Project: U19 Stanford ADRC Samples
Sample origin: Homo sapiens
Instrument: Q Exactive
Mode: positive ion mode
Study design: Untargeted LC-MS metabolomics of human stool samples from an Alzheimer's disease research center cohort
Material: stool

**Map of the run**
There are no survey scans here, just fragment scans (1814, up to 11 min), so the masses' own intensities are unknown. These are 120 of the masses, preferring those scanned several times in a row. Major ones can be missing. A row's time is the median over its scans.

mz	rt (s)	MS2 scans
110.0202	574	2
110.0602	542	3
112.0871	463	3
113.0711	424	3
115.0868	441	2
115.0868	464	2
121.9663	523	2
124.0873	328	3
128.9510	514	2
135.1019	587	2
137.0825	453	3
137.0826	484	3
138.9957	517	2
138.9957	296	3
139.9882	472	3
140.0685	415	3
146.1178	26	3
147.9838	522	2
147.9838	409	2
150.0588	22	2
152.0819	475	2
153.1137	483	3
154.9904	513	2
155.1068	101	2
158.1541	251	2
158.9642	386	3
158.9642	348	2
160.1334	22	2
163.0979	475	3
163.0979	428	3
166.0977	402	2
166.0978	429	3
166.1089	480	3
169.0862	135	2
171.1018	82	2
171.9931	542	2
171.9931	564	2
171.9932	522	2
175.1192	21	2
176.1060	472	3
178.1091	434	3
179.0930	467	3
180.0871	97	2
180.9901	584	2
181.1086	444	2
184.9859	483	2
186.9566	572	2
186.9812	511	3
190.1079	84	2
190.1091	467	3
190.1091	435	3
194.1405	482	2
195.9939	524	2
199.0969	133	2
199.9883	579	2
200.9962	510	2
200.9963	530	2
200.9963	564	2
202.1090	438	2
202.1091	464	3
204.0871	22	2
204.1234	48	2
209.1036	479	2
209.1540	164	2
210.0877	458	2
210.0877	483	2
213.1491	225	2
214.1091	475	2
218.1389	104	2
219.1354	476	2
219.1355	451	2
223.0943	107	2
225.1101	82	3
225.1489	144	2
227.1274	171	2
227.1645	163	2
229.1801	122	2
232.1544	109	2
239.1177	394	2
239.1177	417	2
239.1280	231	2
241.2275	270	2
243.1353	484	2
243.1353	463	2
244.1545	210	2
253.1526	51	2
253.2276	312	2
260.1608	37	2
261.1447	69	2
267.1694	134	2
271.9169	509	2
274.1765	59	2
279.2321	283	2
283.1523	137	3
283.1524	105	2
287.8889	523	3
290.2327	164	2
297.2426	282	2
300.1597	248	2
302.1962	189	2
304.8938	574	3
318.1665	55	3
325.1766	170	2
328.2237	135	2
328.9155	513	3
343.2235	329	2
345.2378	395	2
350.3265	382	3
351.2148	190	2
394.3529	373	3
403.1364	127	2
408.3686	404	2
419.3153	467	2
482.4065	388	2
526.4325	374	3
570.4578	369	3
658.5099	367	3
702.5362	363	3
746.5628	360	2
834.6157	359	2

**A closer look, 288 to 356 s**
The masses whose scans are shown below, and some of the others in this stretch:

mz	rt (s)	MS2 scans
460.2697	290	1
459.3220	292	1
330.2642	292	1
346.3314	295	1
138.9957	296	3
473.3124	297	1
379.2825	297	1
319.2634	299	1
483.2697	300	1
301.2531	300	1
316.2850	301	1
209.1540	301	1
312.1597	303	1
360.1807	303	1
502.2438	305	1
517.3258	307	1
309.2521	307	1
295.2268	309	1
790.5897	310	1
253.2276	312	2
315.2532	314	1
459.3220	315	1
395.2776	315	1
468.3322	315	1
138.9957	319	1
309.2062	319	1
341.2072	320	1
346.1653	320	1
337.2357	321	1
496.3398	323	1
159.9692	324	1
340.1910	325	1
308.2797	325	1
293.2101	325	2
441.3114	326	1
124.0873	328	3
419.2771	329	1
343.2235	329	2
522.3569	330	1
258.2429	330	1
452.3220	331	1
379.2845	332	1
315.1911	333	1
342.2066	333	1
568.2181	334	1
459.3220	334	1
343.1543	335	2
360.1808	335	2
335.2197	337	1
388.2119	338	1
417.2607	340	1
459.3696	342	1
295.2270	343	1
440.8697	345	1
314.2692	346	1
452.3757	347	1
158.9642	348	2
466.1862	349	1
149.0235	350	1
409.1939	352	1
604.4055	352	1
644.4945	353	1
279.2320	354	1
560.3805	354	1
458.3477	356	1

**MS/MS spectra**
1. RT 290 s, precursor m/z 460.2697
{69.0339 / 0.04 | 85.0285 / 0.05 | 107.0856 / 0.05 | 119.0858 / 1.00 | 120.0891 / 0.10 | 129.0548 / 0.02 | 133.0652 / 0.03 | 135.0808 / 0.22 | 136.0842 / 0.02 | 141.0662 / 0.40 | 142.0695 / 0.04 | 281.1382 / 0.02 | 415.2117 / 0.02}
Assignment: Tentative composition C26H38NO6+. A better scan would help confirm this.
Peaks:
- 85.0285 C4H5O2+
- 107.0856 C8H11+
- 119.0858 C9H11+
- 135.0808 C9H11O+

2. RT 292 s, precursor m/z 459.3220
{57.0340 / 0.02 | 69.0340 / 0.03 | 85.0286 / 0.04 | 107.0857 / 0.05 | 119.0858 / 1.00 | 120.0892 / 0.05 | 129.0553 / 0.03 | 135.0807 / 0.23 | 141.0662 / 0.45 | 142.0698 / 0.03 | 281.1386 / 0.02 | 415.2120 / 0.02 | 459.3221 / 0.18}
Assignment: Tentative composition C27H43N2O4+. Another ion of the same compound would help confirm this.
Peaks:
- 85.0286 C4H5O2+
- 107.0857 C8H11+
- 119.0858 C9H11+
- 135.0807 C9H11O+
- 141.0662 C6H9N2O2+
- 459.3221 precursor

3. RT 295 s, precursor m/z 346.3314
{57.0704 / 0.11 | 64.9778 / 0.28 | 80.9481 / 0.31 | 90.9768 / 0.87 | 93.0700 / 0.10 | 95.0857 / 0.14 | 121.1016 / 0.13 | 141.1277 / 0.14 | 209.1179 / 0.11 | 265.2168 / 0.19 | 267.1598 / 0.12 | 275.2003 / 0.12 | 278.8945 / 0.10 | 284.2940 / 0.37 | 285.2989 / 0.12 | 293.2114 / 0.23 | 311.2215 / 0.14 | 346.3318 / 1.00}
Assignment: By mass alone: 141.1277 C9H17O+, 121.1016 C9H13+, 95.0857 C7H11+, 93.0700 C7H9+, 57.0704 C4H9+. Formula: undetermined. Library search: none.

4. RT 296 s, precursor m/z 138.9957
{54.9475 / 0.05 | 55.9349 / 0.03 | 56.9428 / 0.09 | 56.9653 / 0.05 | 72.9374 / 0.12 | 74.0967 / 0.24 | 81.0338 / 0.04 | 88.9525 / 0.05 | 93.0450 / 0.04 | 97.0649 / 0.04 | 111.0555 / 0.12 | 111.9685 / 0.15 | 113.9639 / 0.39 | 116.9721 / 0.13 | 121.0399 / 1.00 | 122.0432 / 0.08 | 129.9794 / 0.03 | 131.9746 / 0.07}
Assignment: Likely inorganic or metal-containing ion.

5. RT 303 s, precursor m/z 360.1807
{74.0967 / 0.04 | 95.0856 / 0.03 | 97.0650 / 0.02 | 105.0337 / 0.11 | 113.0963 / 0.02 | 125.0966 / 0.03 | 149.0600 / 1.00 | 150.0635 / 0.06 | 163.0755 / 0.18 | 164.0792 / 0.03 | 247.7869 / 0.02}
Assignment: Tentative composition C20H26NO5+.
Peaks:
- 105.0337 C7H5O+
- 149.0600 C9H9O2+
- 163.0755 C10H11O2+ loss of C10H15NO3

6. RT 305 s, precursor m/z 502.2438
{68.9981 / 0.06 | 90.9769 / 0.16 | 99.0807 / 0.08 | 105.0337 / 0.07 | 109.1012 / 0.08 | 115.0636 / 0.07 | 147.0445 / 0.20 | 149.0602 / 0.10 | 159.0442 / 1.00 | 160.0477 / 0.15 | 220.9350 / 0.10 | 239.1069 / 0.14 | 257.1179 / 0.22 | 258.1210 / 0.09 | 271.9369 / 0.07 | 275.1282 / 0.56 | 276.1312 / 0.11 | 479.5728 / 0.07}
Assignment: Likely formula C27H32O8 ([M+NH4]+, ion C27H36NO8+). A better scan would help confirm this.
Peaks:
- 68.9981 C3HO2+
- 99.0807 C6H11O+
- 105.0337 C7H5O+
- 109.1012 C8H13+
- 147.0445 C9H7O2+
- 149.0602 C9H9O2+
- 159.0442 C10H7O2+
- 239.1069 C16H15O2+
- 257.1179 C16H17O3+
- 275.1282 C16H19O4+
Structure candidates for C27H32O8 [M+NH4]+, most likely first:
- O=C(CCCCCCCC(=O)OCCOC(=O)c1ccccc1)OCCOC(=O)c1ccccc1 (in silico): 14%
- something else: 86%

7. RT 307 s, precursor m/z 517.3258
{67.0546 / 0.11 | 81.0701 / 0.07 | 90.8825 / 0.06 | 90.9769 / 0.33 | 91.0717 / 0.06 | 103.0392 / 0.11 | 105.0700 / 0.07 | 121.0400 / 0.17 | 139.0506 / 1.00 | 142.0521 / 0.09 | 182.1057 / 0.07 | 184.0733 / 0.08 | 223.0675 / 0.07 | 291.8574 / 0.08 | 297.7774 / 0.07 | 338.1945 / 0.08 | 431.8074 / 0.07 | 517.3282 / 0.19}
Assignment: By mass alone: 139.0506 C6H7N2O2+, 105.0700 C8H9+, 103.0392 C4H7O3+, 81.0701 C6H9+, 67.0546 C5H7+. Formula: undetermined. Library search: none.

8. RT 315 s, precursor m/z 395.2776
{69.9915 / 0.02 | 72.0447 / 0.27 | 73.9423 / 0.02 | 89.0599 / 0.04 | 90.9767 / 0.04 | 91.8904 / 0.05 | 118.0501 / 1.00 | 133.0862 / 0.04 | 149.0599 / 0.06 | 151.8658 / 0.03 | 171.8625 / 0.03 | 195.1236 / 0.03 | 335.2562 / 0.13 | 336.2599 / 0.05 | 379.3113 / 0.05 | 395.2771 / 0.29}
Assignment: Tentative composition C21H40NaO5+. Much of the strong signal is not assigned to this ion.

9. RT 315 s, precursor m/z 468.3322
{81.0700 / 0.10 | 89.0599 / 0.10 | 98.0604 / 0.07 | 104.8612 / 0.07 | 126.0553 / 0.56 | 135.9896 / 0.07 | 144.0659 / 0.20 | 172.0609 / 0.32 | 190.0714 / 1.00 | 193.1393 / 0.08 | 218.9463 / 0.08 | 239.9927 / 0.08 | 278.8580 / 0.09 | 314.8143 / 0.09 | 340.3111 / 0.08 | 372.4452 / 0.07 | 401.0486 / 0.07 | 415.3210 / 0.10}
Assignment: By mass alone: 172.0609 C7H10NO4+, 144.0659 C6H10NO3+, 126.0553 C6H8NO2+, 98.0604 C5H8NO+, 89.0599 C4H9O2+, 81.0700 C6H9+. Formula: undetermined. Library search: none.

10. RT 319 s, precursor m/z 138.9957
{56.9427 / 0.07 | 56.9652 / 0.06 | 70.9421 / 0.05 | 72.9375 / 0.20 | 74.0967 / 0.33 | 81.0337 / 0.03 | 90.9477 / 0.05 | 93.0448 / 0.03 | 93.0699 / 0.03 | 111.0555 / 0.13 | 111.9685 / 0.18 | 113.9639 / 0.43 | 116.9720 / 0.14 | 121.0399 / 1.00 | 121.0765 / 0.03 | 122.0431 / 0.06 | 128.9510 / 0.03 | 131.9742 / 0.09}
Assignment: Likely inorganic or metal-containing ion.

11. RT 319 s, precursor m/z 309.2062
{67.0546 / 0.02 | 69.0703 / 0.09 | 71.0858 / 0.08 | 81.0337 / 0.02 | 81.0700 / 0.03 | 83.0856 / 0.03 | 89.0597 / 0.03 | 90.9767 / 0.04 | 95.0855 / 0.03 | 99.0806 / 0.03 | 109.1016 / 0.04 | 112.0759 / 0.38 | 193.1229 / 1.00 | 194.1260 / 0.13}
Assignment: Likely formula C18H28O4 ([M+H]+, ion C18H29O4+).
Peaks:
- 69.0703 C5H9+
- 71.0858 C5H11+
- 193.1229 C12H17O2+ loss of C6H12O2

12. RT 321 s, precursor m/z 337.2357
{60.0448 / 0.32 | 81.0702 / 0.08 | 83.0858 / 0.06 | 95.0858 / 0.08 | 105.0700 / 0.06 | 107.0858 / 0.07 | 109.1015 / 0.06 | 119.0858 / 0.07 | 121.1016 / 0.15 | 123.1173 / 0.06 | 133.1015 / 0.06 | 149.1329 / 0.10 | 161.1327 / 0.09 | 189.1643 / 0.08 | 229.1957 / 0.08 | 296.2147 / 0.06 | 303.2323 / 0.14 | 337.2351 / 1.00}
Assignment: Likely formula C18H34O4 ([M+Na]+, ion C18H34NaO4+). Another ion of the same compound would help confirm this.
Peaks:
- 81.0702 C6H9+
- 83.0858 C6H11+
- 95.0858 C7H11+
- 105.0700 C8H9+
- 107.0858 C8H11+
- 109.1015 C8H13+
- 119.0858 C9H11+
- 121.1016 C9H13+
- 123.1173 C9H15+
- 133.1015 C10H13+
- 149.1329 C11H17+
- 161.1327 C12H17+
- 229.1957 C17H25+
- 337.2351 precursor

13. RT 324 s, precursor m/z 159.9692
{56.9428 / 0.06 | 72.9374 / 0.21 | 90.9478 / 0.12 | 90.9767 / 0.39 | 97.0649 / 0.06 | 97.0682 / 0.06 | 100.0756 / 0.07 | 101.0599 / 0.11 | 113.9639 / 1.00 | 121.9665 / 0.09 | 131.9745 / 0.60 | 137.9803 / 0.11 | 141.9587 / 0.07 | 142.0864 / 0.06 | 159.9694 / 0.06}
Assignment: Likely inorganic or metal-containing ion.

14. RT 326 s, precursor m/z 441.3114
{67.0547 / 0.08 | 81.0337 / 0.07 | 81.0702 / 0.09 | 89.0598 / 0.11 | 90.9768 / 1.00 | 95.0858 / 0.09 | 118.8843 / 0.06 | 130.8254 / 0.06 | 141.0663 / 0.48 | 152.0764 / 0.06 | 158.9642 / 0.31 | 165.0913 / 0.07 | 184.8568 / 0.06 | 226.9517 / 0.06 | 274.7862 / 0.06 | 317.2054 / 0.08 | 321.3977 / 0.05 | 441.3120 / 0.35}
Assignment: By mass alone: 141.0663 C6H9N2O2+, 95.0858 C7H11+, 89.0598 C4H9O2+, 81.0702 C6H9+, 81.0337 C5H5O+, 67.0547 C5H7+. Formula: undetermined. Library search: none.

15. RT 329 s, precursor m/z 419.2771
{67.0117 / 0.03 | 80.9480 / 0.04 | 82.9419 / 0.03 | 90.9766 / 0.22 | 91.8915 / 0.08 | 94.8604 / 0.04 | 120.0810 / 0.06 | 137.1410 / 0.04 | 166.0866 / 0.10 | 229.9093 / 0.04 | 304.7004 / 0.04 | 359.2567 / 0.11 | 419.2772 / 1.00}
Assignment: Precursor loses C2H4O2 to 359.2567. By mass alone: 166.0866 C9H12NO2+, 120.0810 C8H10N+. Formula: undetermined. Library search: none.

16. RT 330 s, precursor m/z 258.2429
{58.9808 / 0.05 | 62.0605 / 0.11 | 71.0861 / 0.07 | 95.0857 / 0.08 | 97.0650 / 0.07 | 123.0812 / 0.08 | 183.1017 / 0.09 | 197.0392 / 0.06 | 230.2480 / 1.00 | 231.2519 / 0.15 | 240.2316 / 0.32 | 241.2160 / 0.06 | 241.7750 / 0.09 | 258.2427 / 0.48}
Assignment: Likely formula C15H31NO2 ([M+H]+, ion C15H32NO2+).
Peaks:
- 62.0605 C2H8NO+ loss of C13H24O
- 71.0861 C5H11+ loss of C10H21NO2
- 95.0857 C7H11+
- 97.0650 C6H9O+
- 123.0812 C8H11O+
- 230.2480 C14H32NO+ loss of CO
- 240.2316 C15H30NO+ loss of H2O
- 241.2160 C15H29O2+ loss of NH3
- 258.2427 precursor
Structure candidates for C15H31NO2 [M+H]+, most likely first:
- CCCCCCCCCCCCN(C=O)CCO (in silico): 20%
- something else: 80%

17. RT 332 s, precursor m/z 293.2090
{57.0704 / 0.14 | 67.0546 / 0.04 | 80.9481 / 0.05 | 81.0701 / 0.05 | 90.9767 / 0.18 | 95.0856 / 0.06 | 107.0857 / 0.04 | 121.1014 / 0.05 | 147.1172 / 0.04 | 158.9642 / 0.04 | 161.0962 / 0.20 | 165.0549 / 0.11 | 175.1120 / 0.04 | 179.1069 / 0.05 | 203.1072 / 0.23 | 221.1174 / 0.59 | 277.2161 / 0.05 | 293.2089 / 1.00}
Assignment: The ion is C16H30NaO3+. Another ion of the same compound would help confirm this.

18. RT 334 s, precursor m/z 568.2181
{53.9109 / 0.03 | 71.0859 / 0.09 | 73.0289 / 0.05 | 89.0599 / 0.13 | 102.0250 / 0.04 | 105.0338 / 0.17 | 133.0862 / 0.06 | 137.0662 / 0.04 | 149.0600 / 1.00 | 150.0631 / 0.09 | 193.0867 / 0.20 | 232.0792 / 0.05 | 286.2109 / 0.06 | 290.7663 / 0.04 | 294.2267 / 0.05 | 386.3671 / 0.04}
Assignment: Likely formula C30H30O10 ([M+NH4]+, ion C30H34NO10+).
Peaks:
- 71.0859 C5H11+
- 73.0289 C3H5O2+
- 89.0599 C4H9O2+
- 105.0338 C7H5O+
- 133.0862 C6H13O3+
- 149.0600 C9H9O2+
- 193.0867 C11H13O3+
Structure candidates for C30H30O10 [M+NH4]+, most likely first:
- O=C(OCCOCCOC(=O)c1ccccc1C(=O)OCCOCCOC(=O)c1ccccc1)c1ccccc1 (in silico): 18%
- something else: 82%

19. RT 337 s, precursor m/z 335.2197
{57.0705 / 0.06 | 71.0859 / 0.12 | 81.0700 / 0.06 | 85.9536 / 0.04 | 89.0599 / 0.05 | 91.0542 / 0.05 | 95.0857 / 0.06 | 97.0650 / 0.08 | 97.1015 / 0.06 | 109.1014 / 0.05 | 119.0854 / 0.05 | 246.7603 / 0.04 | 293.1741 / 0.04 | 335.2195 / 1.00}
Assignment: Tentative composition C18H32NaO4+.
Peaks:
- 57.0705 C4H9+
- 71.0859 C5H11+
- 81.0700 C6H9+
- 91.0542 C7H7+
- 95.0857 C7H11+
- 97.0650 C6H9O+
- 97.1015 C7H13+
- 109.1014 C8H13+
- 119.0854 C9H11+
- 335.2195 precursor

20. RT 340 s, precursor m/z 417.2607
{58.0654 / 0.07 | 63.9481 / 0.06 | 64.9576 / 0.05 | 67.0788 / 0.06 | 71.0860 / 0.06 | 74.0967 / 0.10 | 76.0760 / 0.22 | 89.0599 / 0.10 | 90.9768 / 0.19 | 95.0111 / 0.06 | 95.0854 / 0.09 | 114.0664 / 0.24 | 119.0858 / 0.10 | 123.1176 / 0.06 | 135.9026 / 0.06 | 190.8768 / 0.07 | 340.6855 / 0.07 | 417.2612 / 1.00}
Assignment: Tentative composition C23H38NaO5+. A better scan would help confirm this.

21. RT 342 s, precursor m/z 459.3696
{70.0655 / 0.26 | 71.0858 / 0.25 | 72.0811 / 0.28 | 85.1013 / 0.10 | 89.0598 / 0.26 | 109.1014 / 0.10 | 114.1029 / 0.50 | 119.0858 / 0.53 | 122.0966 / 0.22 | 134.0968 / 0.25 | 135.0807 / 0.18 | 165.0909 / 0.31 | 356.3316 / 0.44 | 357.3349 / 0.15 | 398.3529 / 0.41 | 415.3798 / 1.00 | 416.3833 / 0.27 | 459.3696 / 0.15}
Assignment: Precursor loses CO2 to 415.3798. By mass alone: 135.0807 C9H11O+, 134.0968 C9H12N+, 122.0966 C8H12N+, 119.0858 C9H11+, 114.1029 C5H12N3+, 109.1014 C8H13+, 89.0598 C4H9O2+, 85.1013 C6H13+, 72.0811 C4H10N+, 71.0858 C5H11+, 70.0655 C4H8N+. Formula candidates: C27H47N4O2+, score 0.42. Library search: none.

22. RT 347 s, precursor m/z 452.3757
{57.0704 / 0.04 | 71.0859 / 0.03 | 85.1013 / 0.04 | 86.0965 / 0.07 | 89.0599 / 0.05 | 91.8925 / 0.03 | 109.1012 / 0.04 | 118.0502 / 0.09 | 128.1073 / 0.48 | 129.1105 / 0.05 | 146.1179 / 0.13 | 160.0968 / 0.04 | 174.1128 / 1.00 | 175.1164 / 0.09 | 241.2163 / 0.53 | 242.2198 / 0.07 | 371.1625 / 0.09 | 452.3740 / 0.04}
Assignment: By mass alone: 174.1128 C8H16NO3+, 146.1179 C7H16NO2+, 128.1073 C7H14NO+, 118.0502 C4H8NO3+, 89.0599 C4H9O2+, 86.0965 C5H12N+. Formula: undetermined. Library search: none. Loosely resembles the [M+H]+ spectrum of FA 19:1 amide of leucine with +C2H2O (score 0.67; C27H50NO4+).

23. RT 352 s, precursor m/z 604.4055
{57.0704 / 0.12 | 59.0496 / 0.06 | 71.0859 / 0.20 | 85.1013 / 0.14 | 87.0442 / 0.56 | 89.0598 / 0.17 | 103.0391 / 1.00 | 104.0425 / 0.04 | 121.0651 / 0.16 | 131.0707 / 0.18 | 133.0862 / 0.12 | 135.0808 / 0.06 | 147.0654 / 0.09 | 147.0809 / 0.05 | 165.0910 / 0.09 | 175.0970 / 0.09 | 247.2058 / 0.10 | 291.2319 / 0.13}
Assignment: Tentatively CCCCCCCCCc1ccc(OCCOCCOCCOCCOCCOCCOCCOCC(=O)O)cc1 or a related isomer (C31H54O10, [M+NH4]+). Class: Phenol ethers.
Peaks:
- 57.0704 C4H9+
- 59.0496 C3H7O+
- 71.0859 C5H11+
- 85.1013 C6H13+
- 87.0442 C4H7O2+
- 89.0598 C4H9O2+
- 103.0391 C4H7O3+
- 121.0651 C8H9O+
- 131.0707 C6H11O3+
- 133.0862 C6H13O3+
- 135.0808 C9H11O+
- 147.0654 C6H11O4+
- 147.0809 C10H11O+
- 165.0910 C10H13O2+
- 175.0970 C8H15O4+
- 247.2058 C17H27O+
- 291.2319 C19H31O2+
Structure candidates for C31H54O10 [M+NH4]+, most likely first:
- CCCCCCCCCc1ccc(OCCOCCOCCOCCOCCOCCOCCOCC(=O)O)cc1: 39%
- CCC(C)CCC(CC)c1ccc(OCCOCCOCCOCCOCCOCCOCCOCC(=O)O)cc1: 5%
- CCCCCCC(C)(C)c1ccc(OCCOCCOCCOCCOCCOCCOCCOCC(=O)O)cc1 (in silico): 3%
- something else: 53%

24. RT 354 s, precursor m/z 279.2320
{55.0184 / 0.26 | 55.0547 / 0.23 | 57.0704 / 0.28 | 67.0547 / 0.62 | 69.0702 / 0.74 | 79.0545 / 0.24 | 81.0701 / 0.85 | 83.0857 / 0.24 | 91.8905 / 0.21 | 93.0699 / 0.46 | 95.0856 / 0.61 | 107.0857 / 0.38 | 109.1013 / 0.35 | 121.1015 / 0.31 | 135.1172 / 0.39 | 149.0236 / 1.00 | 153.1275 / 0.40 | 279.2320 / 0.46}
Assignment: The ion is C18H31O2+.
Peaks:
- 55.0184 C3H3O+
- 55.0547 C4H7+
- 57.0704 C4H9+
- 67.0547 C5H7+
- 69.0702 C5H9+
- 79.0545 C6H7+
- 81.0701 C6H9+ loss of C12H22O2
- 83.0857 C6H11+ loss of C12H20O2
- 93.0699 C7H9+ loss of C11H22O2
- 95.0856 C7H11+ loss of C11H20O2
- 107.0857 C8H11+ loss of C10H20O2
- 109.1013 C8H13+ loss of C10H18O2
- 121.1015 C9H13+ loss of C9H18O2
- 135.1172 C10H15+ loss of C8H16O2
- 153.1275 C10H17O+ loss of C8H14O
- 279.2320 precursor

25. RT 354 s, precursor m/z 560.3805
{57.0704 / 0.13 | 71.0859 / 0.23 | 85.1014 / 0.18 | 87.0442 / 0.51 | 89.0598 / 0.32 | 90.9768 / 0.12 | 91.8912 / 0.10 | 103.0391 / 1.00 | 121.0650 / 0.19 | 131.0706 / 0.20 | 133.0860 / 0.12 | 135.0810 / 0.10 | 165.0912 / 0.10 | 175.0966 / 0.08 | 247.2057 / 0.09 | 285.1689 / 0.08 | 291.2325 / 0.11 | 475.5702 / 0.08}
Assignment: Tentatively CCCCCCCCCc1ccc(OCCOCCOCCOCCOCCOCCOCC(=O)O)cc1 or a related isomer (C29H50O9, [M+NH4]+).
Peaks:
- 57.0704 C4H9+
- 71.0859 C5H11+
- 85.1014 C6H13+
- 87.0442 C4H7O2+
- 89.0598 C4H9O2+
- 103.0391 C4H7O3+
- 121.0650 C8H9O+
- 131.0706 C6H11O3+
- 133.0860 C6H13O3+
- 135.0810 C9H11O+
- 165.0912 C10H13O2+
- 175.0966 C8H15O4+
- 247.2057 C17H27O+
- 291.2325 C19H31O2+
Structure candidates for C29H50O9 [M+NH4]+, most likely first:
- CCCCCCCCCc1ccc(OCCOCCOCCOCCOCCOCCOCC(=O)O)cc1: 36%
- CCC(C)CCC(CC)c1ccc(OCCOCCOCCOCCOCCOCCOCC(=O)O)cc1: 8%
- something else: 56%

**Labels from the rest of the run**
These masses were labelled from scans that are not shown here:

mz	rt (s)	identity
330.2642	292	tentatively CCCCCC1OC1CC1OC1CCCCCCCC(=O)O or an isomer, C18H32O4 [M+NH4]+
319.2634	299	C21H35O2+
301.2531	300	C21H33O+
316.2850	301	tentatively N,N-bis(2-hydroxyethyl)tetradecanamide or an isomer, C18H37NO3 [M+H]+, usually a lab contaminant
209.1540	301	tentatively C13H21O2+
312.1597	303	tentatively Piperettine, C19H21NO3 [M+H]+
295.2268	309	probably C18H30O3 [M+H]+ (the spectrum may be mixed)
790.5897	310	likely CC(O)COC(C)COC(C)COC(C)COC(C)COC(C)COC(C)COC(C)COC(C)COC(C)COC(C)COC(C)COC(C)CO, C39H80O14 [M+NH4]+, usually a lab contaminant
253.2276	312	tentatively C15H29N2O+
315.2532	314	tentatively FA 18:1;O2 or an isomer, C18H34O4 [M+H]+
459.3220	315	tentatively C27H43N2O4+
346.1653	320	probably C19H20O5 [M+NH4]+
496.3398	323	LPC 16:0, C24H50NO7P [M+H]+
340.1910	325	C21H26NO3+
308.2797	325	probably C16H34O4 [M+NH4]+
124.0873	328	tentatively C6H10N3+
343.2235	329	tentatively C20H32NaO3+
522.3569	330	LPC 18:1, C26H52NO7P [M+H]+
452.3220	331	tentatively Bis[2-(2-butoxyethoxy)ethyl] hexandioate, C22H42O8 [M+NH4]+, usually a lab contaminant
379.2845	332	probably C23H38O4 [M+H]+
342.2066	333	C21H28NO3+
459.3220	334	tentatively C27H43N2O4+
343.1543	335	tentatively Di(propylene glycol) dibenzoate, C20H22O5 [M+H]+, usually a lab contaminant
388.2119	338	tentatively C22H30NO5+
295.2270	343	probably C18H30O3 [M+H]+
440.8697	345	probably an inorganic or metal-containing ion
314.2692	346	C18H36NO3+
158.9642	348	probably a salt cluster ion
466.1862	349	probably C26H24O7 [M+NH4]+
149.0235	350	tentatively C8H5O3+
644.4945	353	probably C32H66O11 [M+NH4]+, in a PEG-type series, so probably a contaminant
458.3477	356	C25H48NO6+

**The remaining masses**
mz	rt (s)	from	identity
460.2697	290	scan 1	tentatively C26H38NO6+
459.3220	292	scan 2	tentatively C27H43N2O4+
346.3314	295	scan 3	unlabelled
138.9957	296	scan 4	probably an inorganic or metal-containing ion
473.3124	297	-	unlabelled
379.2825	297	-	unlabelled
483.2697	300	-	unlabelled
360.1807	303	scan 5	tentatively C20H26NO5+
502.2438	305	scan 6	probably C27H32O8 [M+NH4]+
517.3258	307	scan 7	unlabelled
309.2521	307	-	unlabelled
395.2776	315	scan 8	tentatively C21H40NaO5+ (the spectrum may be mixed)
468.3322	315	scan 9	unlabelled
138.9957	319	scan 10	probably an inorganic or metal-containing ion
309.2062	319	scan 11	probably C18H28O4 [M+H]+
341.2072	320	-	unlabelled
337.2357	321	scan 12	probably C18H34O4 [M+Na]+
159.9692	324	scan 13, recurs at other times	probably an inorganic or metal-containing ion (perhaps background, or a peak's tail)
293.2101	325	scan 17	probably C16H30NaO3+
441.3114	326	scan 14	unlabelled
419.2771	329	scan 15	unlabelled
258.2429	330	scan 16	probably C15H31NO2 [M+H]+
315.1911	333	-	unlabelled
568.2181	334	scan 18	probably C30H30O10 [M+NH4]+
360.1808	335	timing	probably [M+NH4]+ of the molecule that gives 343.1543 (tentatively Di(propylene glycol) dibenzoate), usually a lab contaminant
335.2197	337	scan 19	tentatively C18H32NaO4+
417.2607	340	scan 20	tentatively C23H38NaO5+
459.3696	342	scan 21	unlabelled
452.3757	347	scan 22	unlabelled
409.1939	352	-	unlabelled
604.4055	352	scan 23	tentatively CCCCCCCCCc1ccc(OCCOCCOCCOCCOCCOCCOCCOCC(=O)O)cc1 or an isomer, C31H54O10 [M+NH4]+, usually a lab contaminant
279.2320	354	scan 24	C18H31O2+
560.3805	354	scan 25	tentatively CCCCCCCCCc1ccc(OCCOCCOCCOCCOCCOCCOCC(=O)O)cc1 or an isomer, C29H50O9 [M+NH4]+, usually a lab contaminant

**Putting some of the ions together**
- At 335 s, 2 masses probably come from one molecule, tentatively Di(propylene glycol) dibenzoate (C20H22O5), usually a lab contaminant: 343.1543 [M+H]+ and 360.1808 [M+NH4]+.